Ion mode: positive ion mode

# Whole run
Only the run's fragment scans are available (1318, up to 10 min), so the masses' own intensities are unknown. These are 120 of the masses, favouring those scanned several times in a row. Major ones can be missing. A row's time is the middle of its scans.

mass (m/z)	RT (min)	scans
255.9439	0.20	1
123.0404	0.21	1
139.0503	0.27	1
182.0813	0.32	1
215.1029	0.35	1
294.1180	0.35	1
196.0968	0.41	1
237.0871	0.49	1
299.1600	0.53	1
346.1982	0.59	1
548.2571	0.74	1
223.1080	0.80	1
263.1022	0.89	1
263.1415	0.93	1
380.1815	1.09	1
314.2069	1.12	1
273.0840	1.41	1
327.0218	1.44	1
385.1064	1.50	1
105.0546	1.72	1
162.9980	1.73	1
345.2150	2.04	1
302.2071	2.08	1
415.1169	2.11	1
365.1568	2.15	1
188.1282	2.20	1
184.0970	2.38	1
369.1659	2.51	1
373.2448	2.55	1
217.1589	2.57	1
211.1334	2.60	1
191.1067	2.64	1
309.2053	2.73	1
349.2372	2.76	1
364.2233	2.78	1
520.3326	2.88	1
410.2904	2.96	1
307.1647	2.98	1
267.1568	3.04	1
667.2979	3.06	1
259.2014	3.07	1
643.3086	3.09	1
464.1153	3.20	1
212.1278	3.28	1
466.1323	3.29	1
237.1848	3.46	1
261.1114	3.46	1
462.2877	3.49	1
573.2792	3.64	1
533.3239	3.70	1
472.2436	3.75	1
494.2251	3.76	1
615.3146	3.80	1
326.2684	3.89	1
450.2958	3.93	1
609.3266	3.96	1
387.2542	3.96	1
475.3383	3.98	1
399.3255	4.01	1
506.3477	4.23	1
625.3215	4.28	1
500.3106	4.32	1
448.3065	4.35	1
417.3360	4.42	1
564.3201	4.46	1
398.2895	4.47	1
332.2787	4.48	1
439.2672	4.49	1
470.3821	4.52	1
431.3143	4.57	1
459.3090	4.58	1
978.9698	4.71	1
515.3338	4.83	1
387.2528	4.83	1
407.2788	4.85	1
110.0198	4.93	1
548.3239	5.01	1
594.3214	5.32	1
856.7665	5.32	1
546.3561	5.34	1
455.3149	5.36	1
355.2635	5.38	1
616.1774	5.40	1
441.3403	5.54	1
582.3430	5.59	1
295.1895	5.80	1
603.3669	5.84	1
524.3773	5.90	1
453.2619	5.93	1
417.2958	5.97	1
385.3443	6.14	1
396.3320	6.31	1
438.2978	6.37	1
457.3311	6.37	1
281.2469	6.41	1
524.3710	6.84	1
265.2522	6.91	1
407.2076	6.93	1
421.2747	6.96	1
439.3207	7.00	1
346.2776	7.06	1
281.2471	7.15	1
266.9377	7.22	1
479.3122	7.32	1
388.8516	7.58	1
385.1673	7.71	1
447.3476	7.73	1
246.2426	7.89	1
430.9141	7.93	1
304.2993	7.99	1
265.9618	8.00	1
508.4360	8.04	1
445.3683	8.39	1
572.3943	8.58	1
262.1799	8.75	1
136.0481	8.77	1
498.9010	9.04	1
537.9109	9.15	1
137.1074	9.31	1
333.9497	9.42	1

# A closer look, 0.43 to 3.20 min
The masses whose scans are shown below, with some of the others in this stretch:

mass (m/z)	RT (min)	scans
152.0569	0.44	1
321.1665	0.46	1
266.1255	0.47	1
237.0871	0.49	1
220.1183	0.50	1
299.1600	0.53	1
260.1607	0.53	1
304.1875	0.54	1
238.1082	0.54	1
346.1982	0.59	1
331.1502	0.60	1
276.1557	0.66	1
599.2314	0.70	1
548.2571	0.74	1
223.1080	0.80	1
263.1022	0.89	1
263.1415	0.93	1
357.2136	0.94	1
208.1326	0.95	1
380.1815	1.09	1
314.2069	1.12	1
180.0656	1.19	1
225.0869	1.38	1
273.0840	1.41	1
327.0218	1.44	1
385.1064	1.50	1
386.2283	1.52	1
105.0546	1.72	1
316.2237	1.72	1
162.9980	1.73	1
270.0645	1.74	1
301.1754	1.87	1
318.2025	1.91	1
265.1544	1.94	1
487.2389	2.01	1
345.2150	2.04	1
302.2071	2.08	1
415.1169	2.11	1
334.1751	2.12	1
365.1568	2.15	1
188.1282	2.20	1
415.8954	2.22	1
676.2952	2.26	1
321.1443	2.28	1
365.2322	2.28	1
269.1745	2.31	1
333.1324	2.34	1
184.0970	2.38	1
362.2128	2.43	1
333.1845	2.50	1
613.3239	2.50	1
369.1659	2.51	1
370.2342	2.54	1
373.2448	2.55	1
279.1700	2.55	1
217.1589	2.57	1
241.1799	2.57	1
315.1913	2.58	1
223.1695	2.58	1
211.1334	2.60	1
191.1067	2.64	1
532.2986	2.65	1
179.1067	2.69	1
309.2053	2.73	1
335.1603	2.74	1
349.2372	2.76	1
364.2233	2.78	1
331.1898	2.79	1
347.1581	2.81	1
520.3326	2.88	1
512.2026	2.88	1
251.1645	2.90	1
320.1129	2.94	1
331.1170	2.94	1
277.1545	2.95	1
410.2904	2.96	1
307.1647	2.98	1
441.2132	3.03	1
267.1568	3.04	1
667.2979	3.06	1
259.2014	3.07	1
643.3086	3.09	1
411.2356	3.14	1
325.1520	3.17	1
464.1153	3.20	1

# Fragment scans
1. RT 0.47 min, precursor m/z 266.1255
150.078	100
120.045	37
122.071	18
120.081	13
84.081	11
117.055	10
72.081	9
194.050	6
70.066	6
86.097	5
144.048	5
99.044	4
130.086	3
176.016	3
C11H16N5O3+; most likely C11H15N5O3 as [M+H]+. No structure assigned. Likely class: Purine nucleosides.
Annotated peaks: 70.066 C4H8N+; 72.081 C4H10N+; 84.081 C5H10N+; 86.097 C5H12N+; 117.055 C5H9O3+; 120.045 C7H6NO+; 120.081 C8H10N+; 122.071 C6H8N3+; 150.078 C6H8N5+

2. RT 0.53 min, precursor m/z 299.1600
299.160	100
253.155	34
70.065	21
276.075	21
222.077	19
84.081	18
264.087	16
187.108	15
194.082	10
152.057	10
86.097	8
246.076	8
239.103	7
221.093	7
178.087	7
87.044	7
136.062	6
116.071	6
Tentative composition C14H23N2O5+.
Annotated peaks: 70.065 C4H8N+; 84.081 C5H10N+; 86.097 C5H12N+; 87.044 C4H7O2+; 116.071 C5H10NO2+; 178.087 C10H12NO2+; 187.108 C8H15N2O3+; 194.082 C10H12NO3+; 221.093 C11H13N2O3+; 222.077 C11H12NO4+; 239.103 C11H15N2O4+; 253.155 C13H21N2O3+; 299.160 C14H23N2O5+ (precursor)

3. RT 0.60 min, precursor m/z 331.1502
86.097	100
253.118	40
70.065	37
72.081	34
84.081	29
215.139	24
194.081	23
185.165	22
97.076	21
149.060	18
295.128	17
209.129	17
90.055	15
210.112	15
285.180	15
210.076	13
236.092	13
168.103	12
Tentative composition C14H23N2O7+.
Annotated peaks: 70.065 C4H8N+; 72.081 C4H10N+; 84.081 C5H10N+; 86.097 C5H12N+; 90.055 C3H8NO2+; 97.076 C5H9N2+; 149.060 C9H9O2+; 168.103 C9H14NO2+; 185.165 C10H21N2O+; 194.081 C10H12NO3+; 209.129 C11H17N2O2+; 210.076 C10H12NO4+; 210.112 C11H16NO3+; 215.139 C10H19N2O3+; 236.092 C12H14NO4+; 253.118 C12H17N2O4+; 295.128 C14H19N2O5+

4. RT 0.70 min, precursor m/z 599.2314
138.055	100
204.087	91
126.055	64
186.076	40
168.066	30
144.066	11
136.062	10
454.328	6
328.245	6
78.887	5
Tentative composition C23H39N2O16+. Likely class: Organooxygen compounds.
Annotated peaks: 126.055 C6H8NO2+; 138.055 C7H8NO2+; 144.066 C6H10NO3+; 168.066 C8H10NO3+; 186.076 C8H12NO4+; 204.087 C8H14NO5+

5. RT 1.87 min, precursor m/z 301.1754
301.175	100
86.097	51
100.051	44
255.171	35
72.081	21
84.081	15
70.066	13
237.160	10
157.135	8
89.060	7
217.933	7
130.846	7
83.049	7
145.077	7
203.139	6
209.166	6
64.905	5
Tentative composition C14H25N2O5+.
Annotated peaks: 70.066 C4H8N+; 72.081 C4H10N+; 83.049 C5H7O+; 84.081 C5H10N+; 86.097 C5H12N+; 89.060 C4H9O2+; 145.077 C9H9N2+; 157.135 C8H17N2O+; 203.139 C9H19N2O3+; 209.166 C12H21N2O+; 237.160 C13H21N2O2+; 255.171 C13H23N2O3+; 301.175 C14H25N2O5+ (precursor)

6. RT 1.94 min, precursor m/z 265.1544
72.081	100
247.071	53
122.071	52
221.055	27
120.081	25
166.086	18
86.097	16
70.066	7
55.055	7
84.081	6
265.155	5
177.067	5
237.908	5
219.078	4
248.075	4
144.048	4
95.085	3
C14H21N2O3+; most likely C14H20N2O3 as [M+H]+. No structure assigned. Likely class: Carboxylic acids and derivatives.
Structure candidates for C14H20N2O3 [M+H]+, most likely first: 14% Valylphenylalanine, CC(C)C(N)C(=O)NC(Cc1ccccc1)C(=O)O; 86% something else
Annotated peaks: 55.055 C4H7+; 70.066 C4H8N+; 72.081 C4H10N+; 84.081 C5H10N+; 86.097 C5H12N+; 120.081 C8H10N+; 166.086 C9H12NO2+; 177.067 C9H9N2O2+; 265.155 C14H21N2O3+ (precursor)

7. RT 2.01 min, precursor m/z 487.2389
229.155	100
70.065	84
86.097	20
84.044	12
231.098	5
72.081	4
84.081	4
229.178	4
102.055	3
Ion formula C21H35N4O9+; adduct and structure open. Likely class: Polypeptides.
Annotated peaks: 70.065 C4H8N+; 72.081 C4H10N+; 84.044 C4H6NO+; 86.097 C5H12N+; 229.155 C11H21N2O3+; 231.098 C9H15N2O5+

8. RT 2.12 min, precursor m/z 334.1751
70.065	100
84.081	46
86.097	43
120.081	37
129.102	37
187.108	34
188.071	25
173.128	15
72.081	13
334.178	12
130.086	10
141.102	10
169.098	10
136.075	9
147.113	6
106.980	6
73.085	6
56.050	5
C17H24N3O4+; most likely C17H23N3O4 as [M+H]+. No structure assigned.
Structure candidates for C17H23N3O4 [M+H]+, most likely first: 45% Pro-Ala-Phe, CC(NC(=O)C1CCCN1)C(=O)NC(Cc1ccccc1)C(=O)O; 11% Ala-Pro-Phe, CC(N)C(=O)N1CCCC1C(=O)NC(Cc1ccccc1)C(=O)O; 3% Ala-Phe-Pro, CC(N)C(=O)NC(Cc1ccccc1)C(=O)N1CCCC1C(=O)O; 41% something else
Annotated peaks: 56.050 C3H6N+; 70.065 C4H8N+; 72.081 C4H10N+; 84.081 C5H10N+; 86.097 C5H12N+; 120.081 C8H10N+; 129.102 C6H13N2O+; 130.086 C6H12NO2+; 136.075 C8H10NO+; 141.102 C7H13N2O+; 147.113 C6H15N2O2+; 169.098 C8H13N2O2+; 173.128 C8H17N2O2+; 187.108 C8H15N2O3+; 188.071 C11H10NO2+; 334.178 C17H24N3O4+ (precursor)

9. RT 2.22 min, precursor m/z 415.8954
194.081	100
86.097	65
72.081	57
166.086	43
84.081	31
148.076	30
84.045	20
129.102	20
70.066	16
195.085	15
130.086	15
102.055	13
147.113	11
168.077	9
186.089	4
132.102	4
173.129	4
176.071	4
Low-mass fragments fit 147.113 C6H15N2O2+, 130.086 C6H12NO2+, 129.102 C6H13N2O+, 102.055 C4H8NO2+, 86.097 C5H12N+, 84.081 C5H10N+, 84.045 C4H6NO+, 72.081 C4H10N+, 70.066 C4H8N+. Often a marker: 86.097 (leucine or isoleucine immonium), 84.081 (lysine or pipecolate immonium), 84.045 (glutamate or glutamine fragment); isomers are possible.

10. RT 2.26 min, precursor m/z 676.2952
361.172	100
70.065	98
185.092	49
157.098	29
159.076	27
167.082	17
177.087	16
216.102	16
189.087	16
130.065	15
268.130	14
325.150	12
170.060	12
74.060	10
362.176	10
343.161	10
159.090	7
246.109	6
C30H42N7O11+; most likely C30H41N7O11 as [M+H]+. No structure assigned.
Annotated peaks: 70.065 C4H8N+; 74.060 C3H8NO+; 130.065 C9H8N+; 157.098 C7H13N2O2+; 159.076 C6H11N2O3+; 167.082 C8H11N2O2+; 170.060 C11H8NO+; 177.087 C6H13N2O4+; 185.092 C8H13N2O3+; 189.087 C7H13N2O4+; 216.102 C13H14NO2+

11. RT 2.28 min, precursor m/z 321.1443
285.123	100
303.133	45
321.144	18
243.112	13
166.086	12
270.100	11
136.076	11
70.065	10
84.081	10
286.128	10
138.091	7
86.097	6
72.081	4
[M+H]+ of C16H20N2O5; a weak lead is Cc1ncc(CO)c(Cc2nc(C)c(O)c(CO)c2CO)c1O or something close to it.
Structure candidates for C16H20N2O5 [M+H]+, most likely first: 33% Cc1ncc(CO)c(Cc2nc(C)c(O)c(CO)c2CO)c1O; 13% CC1=C(O)C(=CO)C(CO)=CN1Cc1cnc(C)c(O)c1CO; 8% Cc1ncc(CO)c(CO)c1Oc1c(C)ncc(CO)c1CO; 4% Cc1ncc(Cc2nc(C)c(O)c(CO)c2CO)c(CO)c1O; 3% Cc1ncc(COCc2c(CO)cnc(C)c2O)c(CO)c1O; 39% something else
Annotated peaks: 70.065 C4H8N+; 72.081 C4H10N+; 84.081 C5H10N+; 86.097 C5H12N+; 136.076 C8H10NO+; 138.091 C8H12NO+; 166.086 C9H12NO2+; 243.112 C14H15N2O2+; 270.100 C15H14N2O3+•; 285.123 C16H17N2O3+; 303.133 C16H19N2O4+; 321.144 C16H21N2O5+ (precursor)

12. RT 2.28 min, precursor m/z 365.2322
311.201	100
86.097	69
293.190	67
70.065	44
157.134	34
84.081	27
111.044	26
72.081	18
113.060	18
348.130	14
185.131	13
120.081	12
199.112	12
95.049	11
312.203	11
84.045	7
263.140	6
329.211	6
Mass differences fit 3 H2O to 311.201. Low-mass fragments fit 157.134 C8H17N2O+, 120.081 C8H10N+, 113.060 C6H9O2+, 111.044 C6H7O2+, 95.049 C6H7O+, 86.097 C5H12N+, 84.081 C5H10N+, 84.045 C4H6NO+, 72.081 C4H10N+, 70.065 C4H8N+. Often a marker: 86.097 (leucine or isoleucine immonium), 84.081 (lysine or pipecolate immonium), 70.065 (proline immonium); isomers are possible.

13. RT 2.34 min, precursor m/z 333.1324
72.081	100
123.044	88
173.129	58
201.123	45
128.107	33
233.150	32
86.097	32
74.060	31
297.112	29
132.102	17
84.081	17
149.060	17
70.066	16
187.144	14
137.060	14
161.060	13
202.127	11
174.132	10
Mass differences fit 2 H2O to 297.112. Low-mass fragments fit 173.129 C8H17N2O2+, 132.102 C6H14NO2+, 128.107 C7H14NO+, 123.044 C7H7O2+, 86.097 C5H12N+, 84.081 C5H10N+, 74.060 C3H8NO+, 72.081 C4H10N+, 70.066 C4H8N+. Often a marker: 86.097 (leucine or isoleucine immonium), 84.081 (lysine or pipecolate immonium), 70.066 (proline immonium); isomers are possible.

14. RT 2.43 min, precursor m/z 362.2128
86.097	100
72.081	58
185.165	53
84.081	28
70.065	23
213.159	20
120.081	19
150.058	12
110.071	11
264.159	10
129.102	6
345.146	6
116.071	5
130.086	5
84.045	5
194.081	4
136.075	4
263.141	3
C16H32N3O4S+; most likely C16H31N3O4S as [M+H]+. No structure assigned.
Structure candidates for C16H31N3O4S [M+H]+, most likely first: 19% Ile-Val-Met, CCC(C)C(N)C(=O)NC(C(=O)NC(CCSC)C(=O)O)C(C)C; 5% Leu-Val-Met, CSCCC(NC(=O)C(NC(=O)C(N)CC(C)C)C(C)C)C(=O)O; 4% Val-Ile-Met, CCC(C)C(NC(=O)C(N)C(C)C)C(=O)NC(CCSC)C(=O)O; 72% something else
Annotated peaks: 70.065 C4H8N+; 72.081 C4H10N+; 84.045 C4H6NO+; 84.081 C5H10N+; 86.097 C5H12N+; 110.071 C5H8N3+; 116.071 C5H10NO2+; 120.081 C8H10N+; 129.102 C6H13N2O+; 130.086 C6H12NO2+; 136.075 C8H10NO+; 150.058 C5H12NO2S+; 185.165 C10H21N2O+; 194.081 C10H12NO3+; 213.159 C11H21N2O2+; 264.159 C15H22NO3+

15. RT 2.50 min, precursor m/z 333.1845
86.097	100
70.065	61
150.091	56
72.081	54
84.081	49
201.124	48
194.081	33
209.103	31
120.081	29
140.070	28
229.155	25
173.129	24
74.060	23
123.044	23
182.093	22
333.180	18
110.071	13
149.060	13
Low-mass fragments fit 123.044 C7H7O2+, 120.081 C8H10N+, 110.071 C5H8N3+, 86.097 C5H12N+, 84.081 C5H10N+, 74.060 C3H8NO+, 72.081 C4H10N+, 70.065 C4H8N+. Often a marker: 120.081 (phenylalanine immonium), 86.097 (leucine or isoleucine immonium), 84.081 (lysine or pipecolate immonium); isomers are possible. Candidate ion formulas, none certain: C15H29N2O4S+ 0.20.

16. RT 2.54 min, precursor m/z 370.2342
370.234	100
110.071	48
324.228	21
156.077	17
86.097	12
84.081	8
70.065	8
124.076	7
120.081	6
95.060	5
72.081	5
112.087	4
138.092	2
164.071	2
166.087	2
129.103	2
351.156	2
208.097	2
Tentative composition C18H32N3O5+.
Annotated peaks: 70.065 C4H8N+; 72.081 C4H10N+; 84.081 C5H10N+; 86.097 C5H12N+; 95.060 C5H7N2+; 110.071 C5H8N3+; 112.087 C5H10N3+; 120.081 C8H10N+; 124.076 C7H10NO+; 129.103 C6H13N2O+; 138.092 C8H12NO+; 156.077 C6H10N3O2+; 164.071 C9H10NO2+; 166.087 C9H12NO2+; 324.228 C17H30N3O3+; 370.234 C18H32N3O5+ (precursor)

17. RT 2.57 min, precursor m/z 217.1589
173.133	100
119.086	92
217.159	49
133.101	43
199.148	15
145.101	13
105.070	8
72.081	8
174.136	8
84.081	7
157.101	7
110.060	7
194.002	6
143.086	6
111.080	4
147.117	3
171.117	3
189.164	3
Ion formula C15H21O+; adduct and structure open.
Annotated peaks: 105.070 C8H9+; 111.080 C7H11O+; 119.086 C9H11+; 133.101 C10H13+; 143.086 C11H11+; 145.101 C11H13+; 157.101 C12H13+; 173.133 C13H17+; 199.148 C15H19+; 217.159 C15H21O+ (precursor)

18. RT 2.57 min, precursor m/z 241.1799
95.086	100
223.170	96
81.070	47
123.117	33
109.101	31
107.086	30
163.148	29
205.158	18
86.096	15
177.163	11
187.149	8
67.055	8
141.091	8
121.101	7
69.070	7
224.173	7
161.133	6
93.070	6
Mass differences fit H2O to 223.170, 2 H2O to 205.158, CH2O2 + H2O to 177.163. Low-mass fragments fit 163.148 C12H19+, 141.091 C8H13O2+, 123.117 C9H15+, 121.101 C9H13+, 109.101 C8H13+, 107.086 C8H11+, 95.086 C7H11+, 93.070 C7H9+, 81.070 C6H9+, 69.070 C5H9+, 67.055 C5H7+.

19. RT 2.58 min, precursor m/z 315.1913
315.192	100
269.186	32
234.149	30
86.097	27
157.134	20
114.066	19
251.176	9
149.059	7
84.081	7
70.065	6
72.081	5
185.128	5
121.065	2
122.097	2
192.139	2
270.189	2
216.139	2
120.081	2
Tentative composition C15H27N2O5+.
Annotated peaks: 70.065 C4H8N+; 72.081 C4H10N+; 84.081 C5H10N+; 86.097 C5H12N+; 120.081 C8H10N+; 121.065 C8H9O+; 122.097 C8H12N+; 149.059 C9H9O2+; 157.134 C8H17N2O+; 185.128 C9H17N2O2+; 192.139 C12H18NO+; 216.139 C14H18NO+; 234.149 C14H20NO2+; 251.176 C14H23N2O2+; 269.186 C14H25N2O3+; 315.192 C15H27N2O5+ (precursor)

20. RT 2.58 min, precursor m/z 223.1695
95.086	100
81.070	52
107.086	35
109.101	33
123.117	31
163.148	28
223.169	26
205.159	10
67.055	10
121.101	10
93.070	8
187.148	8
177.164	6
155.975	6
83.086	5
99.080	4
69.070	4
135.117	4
Ion formula C14H23O2+; adduct and structure open.
Annotated peaks: 67.055 C5H7+; 69.070 C5H9+; 81.070 C6H9+; 83.086 C6H11+; 93.070 C7H9+; 95.086 C7H11+; 99.080 C6H11O+; 107.086 C8H11+; 109.101 C8H13+; 121.101 C9H13+; 123.117 C9H15+; 163.148 C12H19+; 177.164 C13H21+; 187.148 C14H19+; 205.159 C14H21O+; 223.169 C14H23O2+ (precursor)

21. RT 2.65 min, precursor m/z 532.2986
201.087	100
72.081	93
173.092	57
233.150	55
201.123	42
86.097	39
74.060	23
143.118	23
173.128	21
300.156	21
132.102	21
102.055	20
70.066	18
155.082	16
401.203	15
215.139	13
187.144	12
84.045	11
C23H42N5O9+; most likely C23H41N5O9 as [M+H]+. No structure assigned. Likely class: Carboxylic acids and derivatives.
Annotated peaks: 70.066 C4H8N+; 72.081 C4H10N+; 74.060 C3H8NO+; 84.045 C4H6NO+; 86.097 C5H12N+; 102.055 C4H8NO2+; 132.102 C6H14NO2+; 143.118 C7H15N2O+; 155.082 C7H11N2O2+; 173.092 C7H13N2O3+; 173.128 C8H17N2O2+; 187.144 C9H19N2O2+; 201.087 C8H13N2O4+; 201.123 C9H17N2O3+; 215.139 C10H19N2O3+; 233.150 C10H21N2O4+; 300.156 C13H22N3O5+; 401.203 C17H29N4O7+

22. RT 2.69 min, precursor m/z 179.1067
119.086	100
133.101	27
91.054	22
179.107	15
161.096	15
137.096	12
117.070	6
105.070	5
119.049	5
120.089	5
Ion formula C11H15O2+; adduct and structure open.
Annotated peaks: 91.054 C7H7+; 105.070 C8H9+; 117.070 C9H9+; 119.049 C8H7O+; 119.086 C9H11+; 133.101 C10H13+; 137.096 C9H13O+; 161.096 C11H13O+; 179.107 C11H15O2+ (precursor)

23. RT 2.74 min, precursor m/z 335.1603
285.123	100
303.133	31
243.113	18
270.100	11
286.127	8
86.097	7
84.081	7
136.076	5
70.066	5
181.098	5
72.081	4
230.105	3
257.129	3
C17H23N2O5+; most likely C17H22N2O5 as [M+H]+. No structure assigned.
Annotated peaks: 70.066 C4H8N+; 72.081 C4H10N+; 84.081 C5H10N+; 86.097 C5H12N+; 136.076 C8H10NO+; 181.098 C9H13N2O2+; 243.113 C14H15N2O2+; 270.100 C15H14N2O3+•; 285.123 C16H17N2O3+; 303.133 C16H19N2O4+

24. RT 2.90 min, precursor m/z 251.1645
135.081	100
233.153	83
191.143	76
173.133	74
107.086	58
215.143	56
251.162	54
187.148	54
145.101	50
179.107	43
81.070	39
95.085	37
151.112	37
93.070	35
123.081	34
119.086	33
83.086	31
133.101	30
Tentative: 6,7-bis(hydroxymethyl)-4,9a-dimethyl-2,7,8,9-tetrahydro-1H-benzo[7]annulen-3-one (C15H22O3, [M+H]+), CC1=C2C=C(CO)C(CO)CCC2(C)CCC1=O, or a close isomer. (Organic oxygen compounds / Organooxygen compounds).
Annotated peaks: 81.070 C6H9+; 93.070 C7H9+; 95.085 C7H11+; 107.086 C8H11+; 119.086 C9H11+; 123.081 C8H11O+; 133.101 C10H13+; 135.081 C9H11O+; 145.101 C11H13+; 173.133 C13H17+; 187.148 C14H19+; 191.143 C13H19O+; 215.143 C15H19O+; 233.153 C15H21O2+; 251.162 C15H23O3+ (precursor)

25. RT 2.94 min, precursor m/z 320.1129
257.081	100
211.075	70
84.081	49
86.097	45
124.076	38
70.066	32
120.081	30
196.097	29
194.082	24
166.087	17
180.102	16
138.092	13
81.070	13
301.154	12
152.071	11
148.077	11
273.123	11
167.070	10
Ion formula C16H18NO6+; adduct and structure open.
Annotated peaks: 81.070 C6H9+; 152.071 C8H10NO2+; 166.087 C9H12NO2+; 167.070 C9H11O3+; 180.102 C10H14NO2+; 196.097 C10H14NO3+; 211.075 C14H11O2+; 257.081 C15H13O4+

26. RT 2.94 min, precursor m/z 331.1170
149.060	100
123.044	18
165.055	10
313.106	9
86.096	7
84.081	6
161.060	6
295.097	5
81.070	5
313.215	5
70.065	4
C18H19O6+; most likely C18H18O6 as [M+H]+. No structure assigned.
Structure candidates for C18H18O6 [M+H]+, most likely first: 13% 3,4-bis[(3,4-dihydroxyphenyl)methyl]oxolan-2-one, O=C1OCC(Cc2ccc(O)c(O)c2)C1Cc1ccc(O)c(O)c1; 6% O=C1OCC(Cc2cc(O)cc(O)c2)C1Cc1cc(O)cc(O)c1 (in silico); 81% something else
Annotated peaks: 81.070 C6H9+; 123.044 C7H7O2+; 149.060 C9H9O2+; 161.060 C10H9O2+; 165.055 C9H9O3+; 295.097 C18H15O4+; 313.106 C18H17O5+

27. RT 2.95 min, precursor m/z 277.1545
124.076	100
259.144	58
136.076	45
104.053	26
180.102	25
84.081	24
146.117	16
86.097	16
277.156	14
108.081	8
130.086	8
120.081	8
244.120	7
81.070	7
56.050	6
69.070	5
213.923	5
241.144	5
C15H21N2O3+; most likely C15H20N2O3 as [M+H]+. No structure assigned.
Annotated peaks: 56.050 C3H6N+; 69.070 C5H9+; 81.070 C6H9+; 84.081 C5H10N+; 86.097 C5H12N+; 108.081 C7H10N+; 120.081 C8H10N+; 124.076 C7H10NO+; 130.086 C6H12NO2+; 136.076 C8H10NO+; 146.117 C7H16NO2+; 180.102 C10H14NO2+; 259.144 C15H19N2O2+; 277.156 C15H21N2O3+ (precursor)

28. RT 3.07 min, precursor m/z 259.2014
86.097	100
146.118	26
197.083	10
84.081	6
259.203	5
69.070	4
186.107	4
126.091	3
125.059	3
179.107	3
C13H27N2O3+; most likely C13H26N2O3 as [M+H]+. No structure assigned.
Annotated peaks: 69.070 C5H9+; 84.081 C5H10N+; 86.097 C5H12N+; 146.118 C7H16NO2+; 259.203 C13H27N2O3+ (precursor)

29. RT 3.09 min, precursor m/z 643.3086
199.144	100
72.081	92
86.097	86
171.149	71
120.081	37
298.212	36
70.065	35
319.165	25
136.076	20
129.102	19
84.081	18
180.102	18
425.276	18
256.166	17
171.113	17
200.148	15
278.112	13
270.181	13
C31H43N6O9+; most likely C31H42N6O9 as [M+H]+. No structure assigned. Likely class: Polypeptides. A better scan would help confirm this.
Annotated peaks: 70.065 C4H8N+; 72.081 C4H10N+; 84.081 C5H10N+; 86.097 C5H12N+; 120.081 C8H10N+; 129.102 C6H13N2O+; 136.076 C8H10NO+; 171.113 C8H15N2O2+; 171.149 C9H19N2O+; 180.102 C10H14NO2+; 199.144 C10H19N2O2+; 256.166 C12H22N3O3+; 270.181 C13H24N3O3+; 298.212 C15H28N3O3+; 319.165 C17H23N2O4+

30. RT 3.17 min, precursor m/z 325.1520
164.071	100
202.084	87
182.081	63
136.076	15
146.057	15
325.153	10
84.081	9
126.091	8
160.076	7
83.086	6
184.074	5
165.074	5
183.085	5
Ion formula C17H22N2NaO3+; adduct and structure open. Another ion of the same compound would help confirm this.
Annotated peaks: 83.086 C6H11+; 84.081 C5H10N+; 126.091 C7H12NO+; 136.076 C8H10NO+; 146.057 C7H9NNaO+; 160.076 C10H10NO+; 164.071 C9H10NO2+; 182.081 C9H12NO3+; 202.084 C10H13NNaO2+; 325.153 C17H22N2NaO3+ (precursor)

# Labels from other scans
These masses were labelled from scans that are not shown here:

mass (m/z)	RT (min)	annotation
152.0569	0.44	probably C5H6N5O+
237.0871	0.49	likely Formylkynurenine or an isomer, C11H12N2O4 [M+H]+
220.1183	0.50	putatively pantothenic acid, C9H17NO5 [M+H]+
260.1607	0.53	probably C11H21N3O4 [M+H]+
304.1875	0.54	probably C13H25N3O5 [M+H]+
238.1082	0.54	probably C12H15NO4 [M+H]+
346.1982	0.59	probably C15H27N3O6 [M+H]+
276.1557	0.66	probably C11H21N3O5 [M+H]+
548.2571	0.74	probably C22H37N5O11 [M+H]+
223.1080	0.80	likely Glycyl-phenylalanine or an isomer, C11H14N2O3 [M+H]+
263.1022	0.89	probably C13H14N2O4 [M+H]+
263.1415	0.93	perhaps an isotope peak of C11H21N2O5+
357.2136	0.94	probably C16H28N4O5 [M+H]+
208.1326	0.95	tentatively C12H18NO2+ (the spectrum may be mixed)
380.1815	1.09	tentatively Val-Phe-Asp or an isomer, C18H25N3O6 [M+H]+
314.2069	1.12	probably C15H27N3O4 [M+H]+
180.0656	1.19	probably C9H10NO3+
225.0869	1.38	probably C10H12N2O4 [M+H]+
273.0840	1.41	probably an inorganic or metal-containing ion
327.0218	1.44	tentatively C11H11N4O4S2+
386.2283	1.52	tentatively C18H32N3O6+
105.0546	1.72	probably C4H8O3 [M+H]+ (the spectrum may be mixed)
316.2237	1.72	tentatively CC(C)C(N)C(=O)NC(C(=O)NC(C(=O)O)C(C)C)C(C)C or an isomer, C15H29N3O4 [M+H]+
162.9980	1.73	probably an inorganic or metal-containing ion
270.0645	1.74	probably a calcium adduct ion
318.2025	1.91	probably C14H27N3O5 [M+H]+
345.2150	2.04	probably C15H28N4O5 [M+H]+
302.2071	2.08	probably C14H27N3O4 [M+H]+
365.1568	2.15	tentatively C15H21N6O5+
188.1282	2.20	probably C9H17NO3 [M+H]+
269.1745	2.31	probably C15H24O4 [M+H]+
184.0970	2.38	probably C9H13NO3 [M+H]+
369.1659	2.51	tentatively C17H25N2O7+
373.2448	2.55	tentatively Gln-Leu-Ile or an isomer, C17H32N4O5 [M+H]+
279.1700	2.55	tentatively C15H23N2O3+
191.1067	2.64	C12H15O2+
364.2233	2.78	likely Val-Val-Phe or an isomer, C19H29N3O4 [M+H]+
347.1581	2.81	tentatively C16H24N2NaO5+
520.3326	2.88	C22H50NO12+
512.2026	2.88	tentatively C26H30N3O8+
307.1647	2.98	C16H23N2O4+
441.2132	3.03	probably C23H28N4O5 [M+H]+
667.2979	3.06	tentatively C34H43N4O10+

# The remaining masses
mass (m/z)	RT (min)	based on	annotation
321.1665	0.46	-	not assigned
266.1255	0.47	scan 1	probably C11H15N5O3 [M+H]+
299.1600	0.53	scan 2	tentatively C14H23N2O5+
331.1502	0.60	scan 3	tentatively C14H23N2O7+
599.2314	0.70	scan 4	tentatively C23H39N2O16+
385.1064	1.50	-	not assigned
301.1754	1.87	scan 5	tentatively C14H25N2O5+
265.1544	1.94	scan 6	probably C14H20N2O3 [M+H]+
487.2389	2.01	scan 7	C21H35N4O9+
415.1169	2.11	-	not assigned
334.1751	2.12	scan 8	probably C17H23N3O4 [M+H]+
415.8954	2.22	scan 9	not assigned
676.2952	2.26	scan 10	probably C30H41N7O11 [M+H]+
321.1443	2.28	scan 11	tentatively Cc1ncc(CO)c(Cc2nc(C)c(O)c(CO)c2CO)c1O or an isomer, C16H20N2O5 [M+H]+
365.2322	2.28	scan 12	not assigned
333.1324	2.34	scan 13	not assigned
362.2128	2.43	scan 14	probably C16H31N3O4S [M+H]+
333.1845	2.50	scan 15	not assigned
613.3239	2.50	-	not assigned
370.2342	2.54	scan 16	tentatively C18H32N3O5+
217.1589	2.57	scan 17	C15H21O+
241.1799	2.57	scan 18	not assigned
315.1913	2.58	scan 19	tentatively C15H27N2O5+
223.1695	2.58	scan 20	C14H23O2+
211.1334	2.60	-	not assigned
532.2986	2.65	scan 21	probably C23H41N5O9 [M+H]+
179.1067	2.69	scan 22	C11H15O2+
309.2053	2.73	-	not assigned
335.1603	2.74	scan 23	probably C17H22N2O5 [M+H]+
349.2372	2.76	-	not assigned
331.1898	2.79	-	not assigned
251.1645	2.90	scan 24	tentatively 6,7-bis(hydroxymethyl)-4,9a-dimethyl-2,7,8,9-tetrahydro-1H-benzo[7]annulen-3-one or an isomer, C15H22O3 [M+H]+
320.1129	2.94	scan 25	C16H18NO6+
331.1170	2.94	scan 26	probably C18H18O6 [M+H]+
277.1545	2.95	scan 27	probably C15H20N2O3 [M+H]+
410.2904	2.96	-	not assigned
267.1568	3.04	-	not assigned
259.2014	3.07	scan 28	probably C13H26N2O3 [M+H]+
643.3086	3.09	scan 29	probably C31H42N6O9 [M+H]+
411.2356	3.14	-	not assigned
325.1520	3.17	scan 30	probably C17H22N2NaO3+
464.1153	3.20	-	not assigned